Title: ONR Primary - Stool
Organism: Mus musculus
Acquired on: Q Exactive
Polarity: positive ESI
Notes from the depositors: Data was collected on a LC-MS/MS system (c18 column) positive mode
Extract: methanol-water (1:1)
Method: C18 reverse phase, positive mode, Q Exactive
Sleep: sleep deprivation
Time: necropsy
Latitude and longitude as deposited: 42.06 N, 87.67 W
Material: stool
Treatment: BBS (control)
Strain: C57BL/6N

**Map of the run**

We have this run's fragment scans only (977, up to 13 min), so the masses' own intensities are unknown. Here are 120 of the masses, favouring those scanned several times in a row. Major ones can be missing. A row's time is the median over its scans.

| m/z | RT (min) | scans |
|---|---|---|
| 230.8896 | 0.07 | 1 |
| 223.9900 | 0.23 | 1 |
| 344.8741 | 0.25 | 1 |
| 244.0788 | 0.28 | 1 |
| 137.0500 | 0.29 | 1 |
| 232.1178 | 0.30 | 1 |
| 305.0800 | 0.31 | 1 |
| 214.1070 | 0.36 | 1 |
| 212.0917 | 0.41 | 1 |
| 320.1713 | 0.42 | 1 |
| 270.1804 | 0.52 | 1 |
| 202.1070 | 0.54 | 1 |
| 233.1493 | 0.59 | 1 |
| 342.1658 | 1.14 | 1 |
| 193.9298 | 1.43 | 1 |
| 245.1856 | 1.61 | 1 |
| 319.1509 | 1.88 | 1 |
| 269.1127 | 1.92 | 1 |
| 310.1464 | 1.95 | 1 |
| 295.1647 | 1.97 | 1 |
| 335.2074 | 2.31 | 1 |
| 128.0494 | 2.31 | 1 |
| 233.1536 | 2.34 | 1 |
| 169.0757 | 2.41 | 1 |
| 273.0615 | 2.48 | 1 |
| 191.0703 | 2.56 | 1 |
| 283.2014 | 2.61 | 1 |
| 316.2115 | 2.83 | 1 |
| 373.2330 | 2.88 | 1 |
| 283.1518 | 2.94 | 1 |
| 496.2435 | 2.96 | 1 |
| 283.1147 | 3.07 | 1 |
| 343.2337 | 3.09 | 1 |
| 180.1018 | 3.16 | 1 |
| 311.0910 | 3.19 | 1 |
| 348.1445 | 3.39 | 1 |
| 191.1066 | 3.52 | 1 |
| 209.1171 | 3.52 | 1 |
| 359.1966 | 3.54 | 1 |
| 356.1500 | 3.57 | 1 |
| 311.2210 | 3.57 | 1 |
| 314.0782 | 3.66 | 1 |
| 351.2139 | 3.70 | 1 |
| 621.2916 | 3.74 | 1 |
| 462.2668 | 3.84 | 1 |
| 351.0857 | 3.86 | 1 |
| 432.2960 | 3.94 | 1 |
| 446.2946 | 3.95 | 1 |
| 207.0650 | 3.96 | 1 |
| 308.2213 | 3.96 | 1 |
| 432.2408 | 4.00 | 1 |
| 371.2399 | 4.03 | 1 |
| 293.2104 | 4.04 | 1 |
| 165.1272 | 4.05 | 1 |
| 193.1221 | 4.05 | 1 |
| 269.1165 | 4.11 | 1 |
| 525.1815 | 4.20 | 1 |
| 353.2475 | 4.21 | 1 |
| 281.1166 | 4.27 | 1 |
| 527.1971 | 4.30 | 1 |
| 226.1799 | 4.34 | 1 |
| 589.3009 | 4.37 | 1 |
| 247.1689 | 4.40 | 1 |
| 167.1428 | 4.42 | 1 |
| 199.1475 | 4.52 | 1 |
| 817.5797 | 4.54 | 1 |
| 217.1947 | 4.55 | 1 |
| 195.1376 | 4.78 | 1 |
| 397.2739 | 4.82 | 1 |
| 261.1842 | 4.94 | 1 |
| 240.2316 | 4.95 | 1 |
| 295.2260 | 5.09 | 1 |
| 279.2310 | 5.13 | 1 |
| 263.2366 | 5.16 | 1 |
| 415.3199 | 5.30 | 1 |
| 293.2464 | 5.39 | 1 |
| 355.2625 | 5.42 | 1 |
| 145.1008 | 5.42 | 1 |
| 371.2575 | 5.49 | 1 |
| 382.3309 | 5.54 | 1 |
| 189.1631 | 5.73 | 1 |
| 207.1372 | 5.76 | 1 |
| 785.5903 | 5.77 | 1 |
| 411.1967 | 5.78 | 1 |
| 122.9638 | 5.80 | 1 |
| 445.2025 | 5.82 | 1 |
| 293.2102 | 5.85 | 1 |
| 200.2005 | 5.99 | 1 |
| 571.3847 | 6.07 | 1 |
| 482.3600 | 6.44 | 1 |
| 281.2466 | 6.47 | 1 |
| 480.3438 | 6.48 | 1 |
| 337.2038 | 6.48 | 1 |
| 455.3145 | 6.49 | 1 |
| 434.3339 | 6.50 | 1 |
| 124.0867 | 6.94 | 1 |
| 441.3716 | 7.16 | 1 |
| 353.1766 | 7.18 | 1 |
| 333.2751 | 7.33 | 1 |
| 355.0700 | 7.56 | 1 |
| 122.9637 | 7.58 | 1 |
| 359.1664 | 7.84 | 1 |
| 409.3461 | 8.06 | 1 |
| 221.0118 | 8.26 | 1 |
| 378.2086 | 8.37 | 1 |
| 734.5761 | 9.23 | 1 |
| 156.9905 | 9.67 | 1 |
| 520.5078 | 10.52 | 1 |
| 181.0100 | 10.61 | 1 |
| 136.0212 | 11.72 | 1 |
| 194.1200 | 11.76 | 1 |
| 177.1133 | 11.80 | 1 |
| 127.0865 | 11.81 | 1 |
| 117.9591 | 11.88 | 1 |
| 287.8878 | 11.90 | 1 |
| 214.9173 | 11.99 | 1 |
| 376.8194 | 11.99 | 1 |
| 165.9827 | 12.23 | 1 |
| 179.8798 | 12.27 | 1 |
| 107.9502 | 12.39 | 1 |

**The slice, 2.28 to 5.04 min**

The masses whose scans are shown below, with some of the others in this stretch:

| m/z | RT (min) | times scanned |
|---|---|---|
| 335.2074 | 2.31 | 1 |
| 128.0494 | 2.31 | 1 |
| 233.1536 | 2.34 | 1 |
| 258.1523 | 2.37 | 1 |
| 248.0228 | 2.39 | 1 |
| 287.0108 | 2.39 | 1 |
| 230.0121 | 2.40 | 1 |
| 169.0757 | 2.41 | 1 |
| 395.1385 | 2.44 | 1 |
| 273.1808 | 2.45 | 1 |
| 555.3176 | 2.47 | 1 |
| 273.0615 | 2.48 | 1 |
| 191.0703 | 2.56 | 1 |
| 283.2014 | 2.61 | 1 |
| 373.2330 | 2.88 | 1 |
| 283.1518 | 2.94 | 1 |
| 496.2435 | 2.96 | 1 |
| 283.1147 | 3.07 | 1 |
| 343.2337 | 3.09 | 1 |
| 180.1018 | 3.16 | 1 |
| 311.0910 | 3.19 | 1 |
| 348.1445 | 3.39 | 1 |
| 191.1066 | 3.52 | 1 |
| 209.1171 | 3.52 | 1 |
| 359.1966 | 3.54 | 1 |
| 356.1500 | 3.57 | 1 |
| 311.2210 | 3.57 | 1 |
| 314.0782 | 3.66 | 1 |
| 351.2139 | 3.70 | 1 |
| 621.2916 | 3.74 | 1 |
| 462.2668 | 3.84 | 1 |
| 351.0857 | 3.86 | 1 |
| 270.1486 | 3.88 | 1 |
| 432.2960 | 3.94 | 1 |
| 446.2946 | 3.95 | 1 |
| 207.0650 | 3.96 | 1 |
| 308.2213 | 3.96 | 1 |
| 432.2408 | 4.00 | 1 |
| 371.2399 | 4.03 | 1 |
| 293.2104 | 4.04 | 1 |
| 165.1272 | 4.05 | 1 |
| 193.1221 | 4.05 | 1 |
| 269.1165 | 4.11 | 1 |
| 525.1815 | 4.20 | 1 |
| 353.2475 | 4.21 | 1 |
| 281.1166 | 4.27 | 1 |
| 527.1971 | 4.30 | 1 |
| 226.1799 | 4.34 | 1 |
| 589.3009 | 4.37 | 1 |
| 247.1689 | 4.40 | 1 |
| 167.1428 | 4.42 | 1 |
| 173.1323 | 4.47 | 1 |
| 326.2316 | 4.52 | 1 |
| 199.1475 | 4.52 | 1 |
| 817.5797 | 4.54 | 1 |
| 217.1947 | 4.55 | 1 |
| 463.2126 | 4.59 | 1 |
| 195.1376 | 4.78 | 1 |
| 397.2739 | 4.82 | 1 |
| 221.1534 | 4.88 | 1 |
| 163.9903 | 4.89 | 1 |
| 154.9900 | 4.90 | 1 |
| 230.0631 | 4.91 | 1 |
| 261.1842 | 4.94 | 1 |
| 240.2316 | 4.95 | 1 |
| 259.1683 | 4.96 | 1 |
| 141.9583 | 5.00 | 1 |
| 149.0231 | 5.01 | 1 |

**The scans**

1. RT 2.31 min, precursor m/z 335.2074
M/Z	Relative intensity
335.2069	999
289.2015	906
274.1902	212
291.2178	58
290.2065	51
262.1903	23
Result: Mass differences fit CH2O2 to 289.2015. Formula candidates: C17H27N4O3+ 0.90. The first would be C17H26N4O3 as [M+H]+. Assuming C17H27N4O3+: assigned product ions: 291.2178 C16H27N4O+, 289.2015 C16H25N4O+, 274.1902 C16H24N3O+.

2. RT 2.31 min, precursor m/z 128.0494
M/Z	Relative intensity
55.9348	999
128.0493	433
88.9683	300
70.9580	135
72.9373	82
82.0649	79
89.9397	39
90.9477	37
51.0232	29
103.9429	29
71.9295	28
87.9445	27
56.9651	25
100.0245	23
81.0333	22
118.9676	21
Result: Ion formula C9H6N+; adduct and structure open. Another ion of the same compound would help confirm this. Some main peaks are unassigned, so the spectrum may be mixed.

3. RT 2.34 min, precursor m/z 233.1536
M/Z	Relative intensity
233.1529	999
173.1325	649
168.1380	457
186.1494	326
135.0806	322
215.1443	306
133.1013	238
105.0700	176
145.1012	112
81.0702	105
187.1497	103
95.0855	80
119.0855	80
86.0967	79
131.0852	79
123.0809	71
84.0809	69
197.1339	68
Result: Mass differences fit H2O to 215.1443, 2 H2O to 197.1339, C2H4O2 to 173.1325. Small ions: 173.1325 C13H17+, 145.1012 C11H13+, 135.0806 C9H11O+, 133.1013 C10H13+, 131.0852 C10H11+, 123.0809 C8H11O+, 119.0855 C9H11+, 105.0700 C8H9+, 95.0855 C7H11+, 86.0967 C5H12N+, 84.0809 C5H10N+, 81.0702 C6H9+.

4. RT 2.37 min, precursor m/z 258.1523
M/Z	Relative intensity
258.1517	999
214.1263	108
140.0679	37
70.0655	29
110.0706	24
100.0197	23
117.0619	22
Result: Small ions: 70.0655 C4H8N+. Possible markers: 70.0655 (proline immonium).

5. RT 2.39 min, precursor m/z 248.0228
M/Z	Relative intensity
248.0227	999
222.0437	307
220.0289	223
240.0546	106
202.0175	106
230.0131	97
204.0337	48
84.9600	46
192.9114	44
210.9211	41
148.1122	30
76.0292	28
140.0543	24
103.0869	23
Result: Reads as metal adduct ion.

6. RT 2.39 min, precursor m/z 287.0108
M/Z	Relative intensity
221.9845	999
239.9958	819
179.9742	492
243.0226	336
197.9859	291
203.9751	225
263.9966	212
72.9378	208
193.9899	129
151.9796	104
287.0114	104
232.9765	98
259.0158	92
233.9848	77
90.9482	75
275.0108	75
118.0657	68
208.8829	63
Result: Likely iron adduct ion: FeC12H11N2O3+.

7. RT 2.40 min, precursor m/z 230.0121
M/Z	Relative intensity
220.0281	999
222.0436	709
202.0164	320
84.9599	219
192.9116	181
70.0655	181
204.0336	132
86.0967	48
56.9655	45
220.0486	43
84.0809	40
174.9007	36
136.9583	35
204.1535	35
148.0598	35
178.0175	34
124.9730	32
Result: Mass differences fit CO to 202.0164.

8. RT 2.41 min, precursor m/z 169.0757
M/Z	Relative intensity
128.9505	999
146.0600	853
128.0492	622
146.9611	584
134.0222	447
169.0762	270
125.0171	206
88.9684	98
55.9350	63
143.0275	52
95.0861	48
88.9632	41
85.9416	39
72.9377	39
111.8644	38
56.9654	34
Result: Likely calcium adduct ion: CaC5H13N4+.

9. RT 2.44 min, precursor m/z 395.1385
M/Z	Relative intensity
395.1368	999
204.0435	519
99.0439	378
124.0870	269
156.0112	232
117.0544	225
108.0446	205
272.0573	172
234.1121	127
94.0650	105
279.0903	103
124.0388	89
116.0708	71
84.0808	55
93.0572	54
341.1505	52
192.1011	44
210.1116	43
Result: Likely formula C17H22N4O5S ([M+H]+, ion C17H23N4O5S+). Likely class: Benzene and substituted derivatives. A better scan would help confirm this.
Fragment ions: m/z 395.1368 C17H23N4O5S+ precursor; m/z 279.0903 C12H15N4O2S+; m/z 234.1121 C13H16NO3+; m/z 210.1116 C11H16NO3+; m/z 192.1011 C11H14NO2+; m/z 156.0112 C6H6NO2S+; m/z 124.0870 C6H10N3+; m/z 124.0388 C6H6NO2+; m/z 117.0544 C5H9O3+; m/z 116.0708 C5H10NO2+; m/z 108.0446 C6H6NO+; m/z 99.0439 C5H7O2+; m/z 94.0650 C6H8N+; m/z 93.0572 C6H7N+•; m/z 84.0808 C5H10N+

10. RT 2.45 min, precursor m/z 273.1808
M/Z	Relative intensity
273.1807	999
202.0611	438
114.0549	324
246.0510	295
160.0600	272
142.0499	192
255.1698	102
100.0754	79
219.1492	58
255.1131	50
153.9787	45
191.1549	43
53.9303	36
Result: Best ion formula, uncertain: C13H25N2O4+. A better scan would help confirm this.
Fragment ions: m/z 273.1807 C13H25N2O4+ precursor; m/z 255.1698 C13H23N2O3+ (H2O lost); m/z 219.1492 C13H19N2O+ (3 H2O lost); m/z 191.1549 C12H19N2+; m/z 160.0600 C6H10NO4+; m/z 142.0499 C6H8NO3+; m/z 114.0549 C5H8NO2+; m/z 100.0754 C5H10NO+

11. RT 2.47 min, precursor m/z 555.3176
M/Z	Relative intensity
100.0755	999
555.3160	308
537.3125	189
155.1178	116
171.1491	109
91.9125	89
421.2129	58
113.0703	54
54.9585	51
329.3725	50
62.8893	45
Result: Best ion formula, uncertain: C30H43N4O6+. A better scan would help confirm this.
Fragment ions: m/z 555.3160 C30H43N4O6+ precursor; m/z 421.2129 C25H29N2O4+; m/z 171.1491 C9H19N2O+; m/z 155.1178 C8H15N2O+; m/z 113.0703 C5H9N2O+; m/z 100.0755 C5H10NO+

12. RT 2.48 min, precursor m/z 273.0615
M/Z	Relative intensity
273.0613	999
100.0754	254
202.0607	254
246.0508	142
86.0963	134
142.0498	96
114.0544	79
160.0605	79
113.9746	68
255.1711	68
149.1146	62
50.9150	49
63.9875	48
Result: Best ion formula, uncertain: C12H9N4O4+.

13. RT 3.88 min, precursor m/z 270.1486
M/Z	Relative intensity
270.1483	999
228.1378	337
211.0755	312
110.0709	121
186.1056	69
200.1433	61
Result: Ion formula C17H20NO2+; adduct and structure open. A better scan would help confirm this.
Fragment ions: m/z 270.1483 C17H20NO2+ precursor; m/z 228.1378 C15H18NO+ (C2H2O lost); m/z 211.0755 C14H11O2+ (C3H9N lost); m/z 200.1433 C14H18N+ (C3H2O2 lost)

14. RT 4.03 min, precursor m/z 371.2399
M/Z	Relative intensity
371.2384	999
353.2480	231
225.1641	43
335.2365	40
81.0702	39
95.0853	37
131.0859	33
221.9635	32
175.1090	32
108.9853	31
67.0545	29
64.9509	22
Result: Small ions: 131.0859 C10H11+, 95.0853 C7H11+, 81.0702 C6H9+, 67.0545 C5H7+.

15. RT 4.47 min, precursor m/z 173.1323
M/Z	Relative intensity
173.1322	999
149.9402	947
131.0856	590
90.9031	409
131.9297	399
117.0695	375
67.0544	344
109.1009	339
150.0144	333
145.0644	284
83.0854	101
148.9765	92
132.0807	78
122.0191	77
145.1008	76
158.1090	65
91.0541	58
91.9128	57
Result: Best ion formula, uncertain: C13H17+.

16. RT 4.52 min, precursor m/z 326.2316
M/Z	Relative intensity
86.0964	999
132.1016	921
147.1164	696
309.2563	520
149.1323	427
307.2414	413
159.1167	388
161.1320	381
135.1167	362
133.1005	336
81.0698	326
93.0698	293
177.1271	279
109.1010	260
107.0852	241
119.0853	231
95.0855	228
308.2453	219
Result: Best ion formula, uncertain: C18H32NO4+.
Fragment ions: m/z 177.1271 C12H17O+; m/z 161.1320 C12H17+; m/z 159.1167 C12H15+; m/z 149.1323 C11H17+; m/z 147.1164 C11H15+; m/z 135.1167 C10H15+; m/z 133.1005 C10H13+; m/z 132.1016 C6H14NO2+; m/z 119.0853 C9H11+; m/z 109.1010 C8H13+; m/z 107.0852 C8H11+; m/z 95.0855 C7H11+; m/z 93.0698 C7H9+; m/z 86.0964 C5H12N+; m/z 81.0698 C6H9+

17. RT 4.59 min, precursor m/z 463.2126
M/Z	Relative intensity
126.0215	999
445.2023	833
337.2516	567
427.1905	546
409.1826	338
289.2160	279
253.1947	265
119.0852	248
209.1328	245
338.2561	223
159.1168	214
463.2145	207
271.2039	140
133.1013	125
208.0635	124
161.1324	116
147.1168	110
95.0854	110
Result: Mass differences fit H2O to 445.2023, 2 H2O to 427.1905, 3 H2O to 409.1826. Small ions: 161.1324 C12H17+, 159.1168 C12H15+, 147.1168 C11H15+, 133.1013 C10H13+, 119.0852 C9H11+, 95.0854 C7H11+.

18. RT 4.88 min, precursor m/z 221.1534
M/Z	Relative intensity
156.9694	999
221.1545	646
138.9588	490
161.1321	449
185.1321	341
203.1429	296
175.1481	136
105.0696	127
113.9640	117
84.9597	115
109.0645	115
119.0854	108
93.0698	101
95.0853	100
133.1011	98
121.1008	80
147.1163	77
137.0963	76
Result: Likely formula C14H20O2 ([M+H]+, ion C14H21O2+).

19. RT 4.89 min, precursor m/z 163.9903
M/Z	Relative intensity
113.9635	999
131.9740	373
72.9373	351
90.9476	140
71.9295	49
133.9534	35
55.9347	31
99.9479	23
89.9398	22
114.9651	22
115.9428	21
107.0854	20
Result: Reads as inorganic or metal-containing ion.

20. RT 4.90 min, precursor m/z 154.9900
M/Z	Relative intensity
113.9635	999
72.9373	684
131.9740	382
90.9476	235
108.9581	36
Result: Reads as inorganic or metal-containing ion.

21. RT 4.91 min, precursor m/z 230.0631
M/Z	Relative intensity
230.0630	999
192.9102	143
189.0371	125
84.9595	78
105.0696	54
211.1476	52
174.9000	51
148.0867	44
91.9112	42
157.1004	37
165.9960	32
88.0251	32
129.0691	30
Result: Small ions: 129.0691 C10H9+, 105.0696 C8H9+.

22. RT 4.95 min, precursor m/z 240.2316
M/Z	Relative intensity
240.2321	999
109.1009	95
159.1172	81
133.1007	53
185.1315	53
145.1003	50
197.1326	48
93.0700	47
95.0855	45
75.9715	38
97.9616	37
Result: Best ion formula, uncertain: C15H30NO+.

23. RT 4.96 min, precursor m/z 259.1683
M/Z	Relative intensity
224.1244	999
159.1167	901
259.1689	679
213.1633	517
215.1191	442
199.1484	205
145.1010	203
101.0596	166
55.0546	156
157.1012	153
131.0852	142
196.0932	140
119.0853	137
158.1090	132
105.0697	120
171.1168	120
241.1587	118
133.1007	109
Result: Ion formula C17H23O2+; adduct and structure open.
Fragment ions: m/z 259.1689 C17H23O2+ precursor; m/z 241.1587 C17H21O+ (H2O lost); m/z 213.1633 C16H21+ (CH2O2 lost); m/z 199.1484 C15H19+ (C2H4O2 lost); m/z 171.1168 C13H15+ (C4H8O2 lost); m/z 159.1167 C12H15+; m/z 158.1090 C12H14+•; m/z 157.1012 C12H13+; m/z 145.1010 C11H13+; m/z 133.1007 C10H13+; m/z 131.0852 C10H11+; m/z 119.0853 C9H11+; m/z 105.0697 C8H9+; m/z 101.0596 C5H9O2+; m/z 55.0546 C4H7+

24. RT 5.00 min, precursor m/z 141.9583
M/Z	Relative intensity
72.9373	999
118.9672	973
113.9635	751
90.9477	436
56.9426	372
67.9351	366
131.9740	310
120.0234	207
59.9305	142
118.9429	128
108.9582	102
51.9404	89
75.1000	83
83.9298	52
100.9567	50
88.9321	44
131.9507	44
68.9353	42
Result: Reads as inorganic or metal-containing ion.

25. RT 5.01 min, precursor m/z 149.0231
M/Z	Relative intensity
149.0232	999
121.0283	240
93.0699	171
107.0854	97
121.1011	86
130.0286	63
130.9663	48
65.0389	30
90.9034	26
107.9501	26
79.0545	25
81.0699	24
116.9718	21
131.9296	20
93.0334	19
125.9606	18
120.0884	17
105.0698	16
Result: Ion formula C8H5O3+; adduct and structure open. May be an in-source fragment.

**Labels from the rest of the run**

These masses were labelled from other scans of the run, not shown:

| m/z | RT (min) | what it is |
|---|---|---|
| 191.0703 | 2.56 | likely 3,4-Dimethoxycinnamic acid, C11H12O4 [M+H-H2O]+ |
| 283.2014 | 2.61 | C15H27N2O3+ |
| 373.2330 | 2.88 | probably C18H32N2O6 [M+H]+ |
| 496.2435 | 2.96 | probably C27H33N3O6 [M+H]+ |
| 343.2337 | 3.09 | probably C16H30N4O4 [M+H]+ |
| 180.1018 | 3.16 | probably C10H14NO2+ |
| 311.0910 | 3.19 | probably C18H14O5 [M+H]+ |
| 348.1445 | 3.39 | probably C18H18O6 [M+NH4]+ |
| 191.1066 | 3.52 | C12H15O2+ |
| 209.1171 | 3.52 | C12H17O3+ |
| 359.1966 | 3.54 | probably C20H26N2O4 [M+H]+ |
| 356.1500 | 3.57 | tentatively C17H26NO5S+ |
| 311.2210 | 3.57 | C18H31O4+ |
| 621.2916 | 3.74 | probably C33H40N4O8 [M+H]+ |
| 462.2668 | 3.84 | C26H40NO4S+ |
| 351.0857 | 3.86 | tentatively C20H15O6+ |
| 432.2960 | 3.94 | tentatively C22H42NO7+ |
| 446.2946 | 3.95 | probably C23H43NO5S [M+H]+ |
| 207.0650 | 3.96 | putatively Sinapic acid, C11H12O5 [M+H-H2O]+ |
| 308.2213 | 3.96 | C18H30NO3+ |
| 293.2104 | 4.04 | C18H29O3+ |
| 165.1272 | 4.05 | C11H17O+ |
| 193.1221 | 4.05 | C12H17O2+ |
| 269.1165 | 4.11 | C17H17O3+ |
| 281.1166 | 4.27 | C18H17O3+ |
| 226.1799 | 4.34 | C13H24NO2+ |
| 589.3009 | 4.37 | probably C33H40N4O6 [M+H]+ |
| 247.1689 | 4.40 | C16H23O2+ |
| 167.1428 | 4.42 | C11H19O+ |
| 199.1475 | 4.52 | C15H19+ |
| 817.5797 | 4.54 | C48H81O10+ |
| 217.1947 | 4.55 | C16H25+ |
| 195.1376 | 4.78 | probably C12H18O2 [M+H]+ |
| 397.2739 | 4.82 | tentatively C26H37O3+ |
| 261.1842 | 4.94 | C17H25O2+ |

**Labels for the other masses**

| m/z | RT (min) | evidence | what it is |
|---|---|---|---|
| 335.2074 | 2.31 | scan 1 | unknown |
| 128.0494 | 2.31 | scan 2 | probably C9H6N+ (the spectrum may be mixed) |
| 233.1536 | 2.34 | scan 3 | unknown |
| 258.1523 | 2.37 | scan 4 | unknown |
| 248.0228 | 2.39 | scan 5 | probably a metal adduct ion |
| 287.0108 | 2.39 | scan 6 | probably an iron adduct ion |
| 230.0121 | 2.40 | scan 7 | unknown |
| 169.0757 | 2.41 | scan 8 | probably a calcium adduct ion |
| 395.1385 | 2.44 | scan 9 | probably C17H22N4O5S [M+H]+ |
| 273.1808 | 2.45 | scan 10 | tentatively C13H25N2O4+ |
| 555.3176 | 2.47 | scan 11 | tentatively C30H43N4O6+ |
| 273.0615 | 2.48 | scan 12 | tentatively C12H9N4O4+ |
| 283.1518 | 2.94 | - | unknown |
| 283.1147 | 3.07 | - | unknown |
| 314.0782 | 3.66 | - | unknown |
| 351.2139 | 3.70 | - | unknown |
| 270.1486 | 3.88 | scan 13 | probably C17H20NO2+ |
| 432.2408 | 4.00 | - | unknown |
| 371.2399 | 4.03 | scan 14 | unknown |
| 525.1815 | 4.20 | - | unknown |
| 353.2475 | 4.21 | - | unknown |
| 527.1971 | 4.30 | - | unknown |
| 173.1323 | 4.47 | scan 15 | tentatively C13H17+ |
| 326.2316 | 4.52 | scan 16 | tentatively C18H32NO4+ |
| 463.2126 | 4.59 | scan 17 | unknown |
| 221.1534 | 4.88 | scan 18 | probably C14H20O2 [M+H]+ |
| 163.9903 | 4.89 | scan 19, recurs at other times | probably an inorganic or metal-containing ion (perhaps background, or a peak's tail) |
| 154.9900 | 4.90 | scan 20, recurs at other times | probably an inorganic or metal-containing ion (perhaps background, or a peak's tail) |
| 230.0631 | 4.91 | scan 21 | unknown |
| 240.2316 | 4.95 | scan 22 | tentatively C15H30NO+ |
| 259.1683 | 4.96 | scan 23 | C17H23O2+ |
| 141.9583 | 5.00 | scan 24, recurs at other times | probably an inorganic or metal-containing ion (perhaps background, or a peak's tail) |
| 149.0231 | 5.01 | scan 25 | probably C8H5O3+ |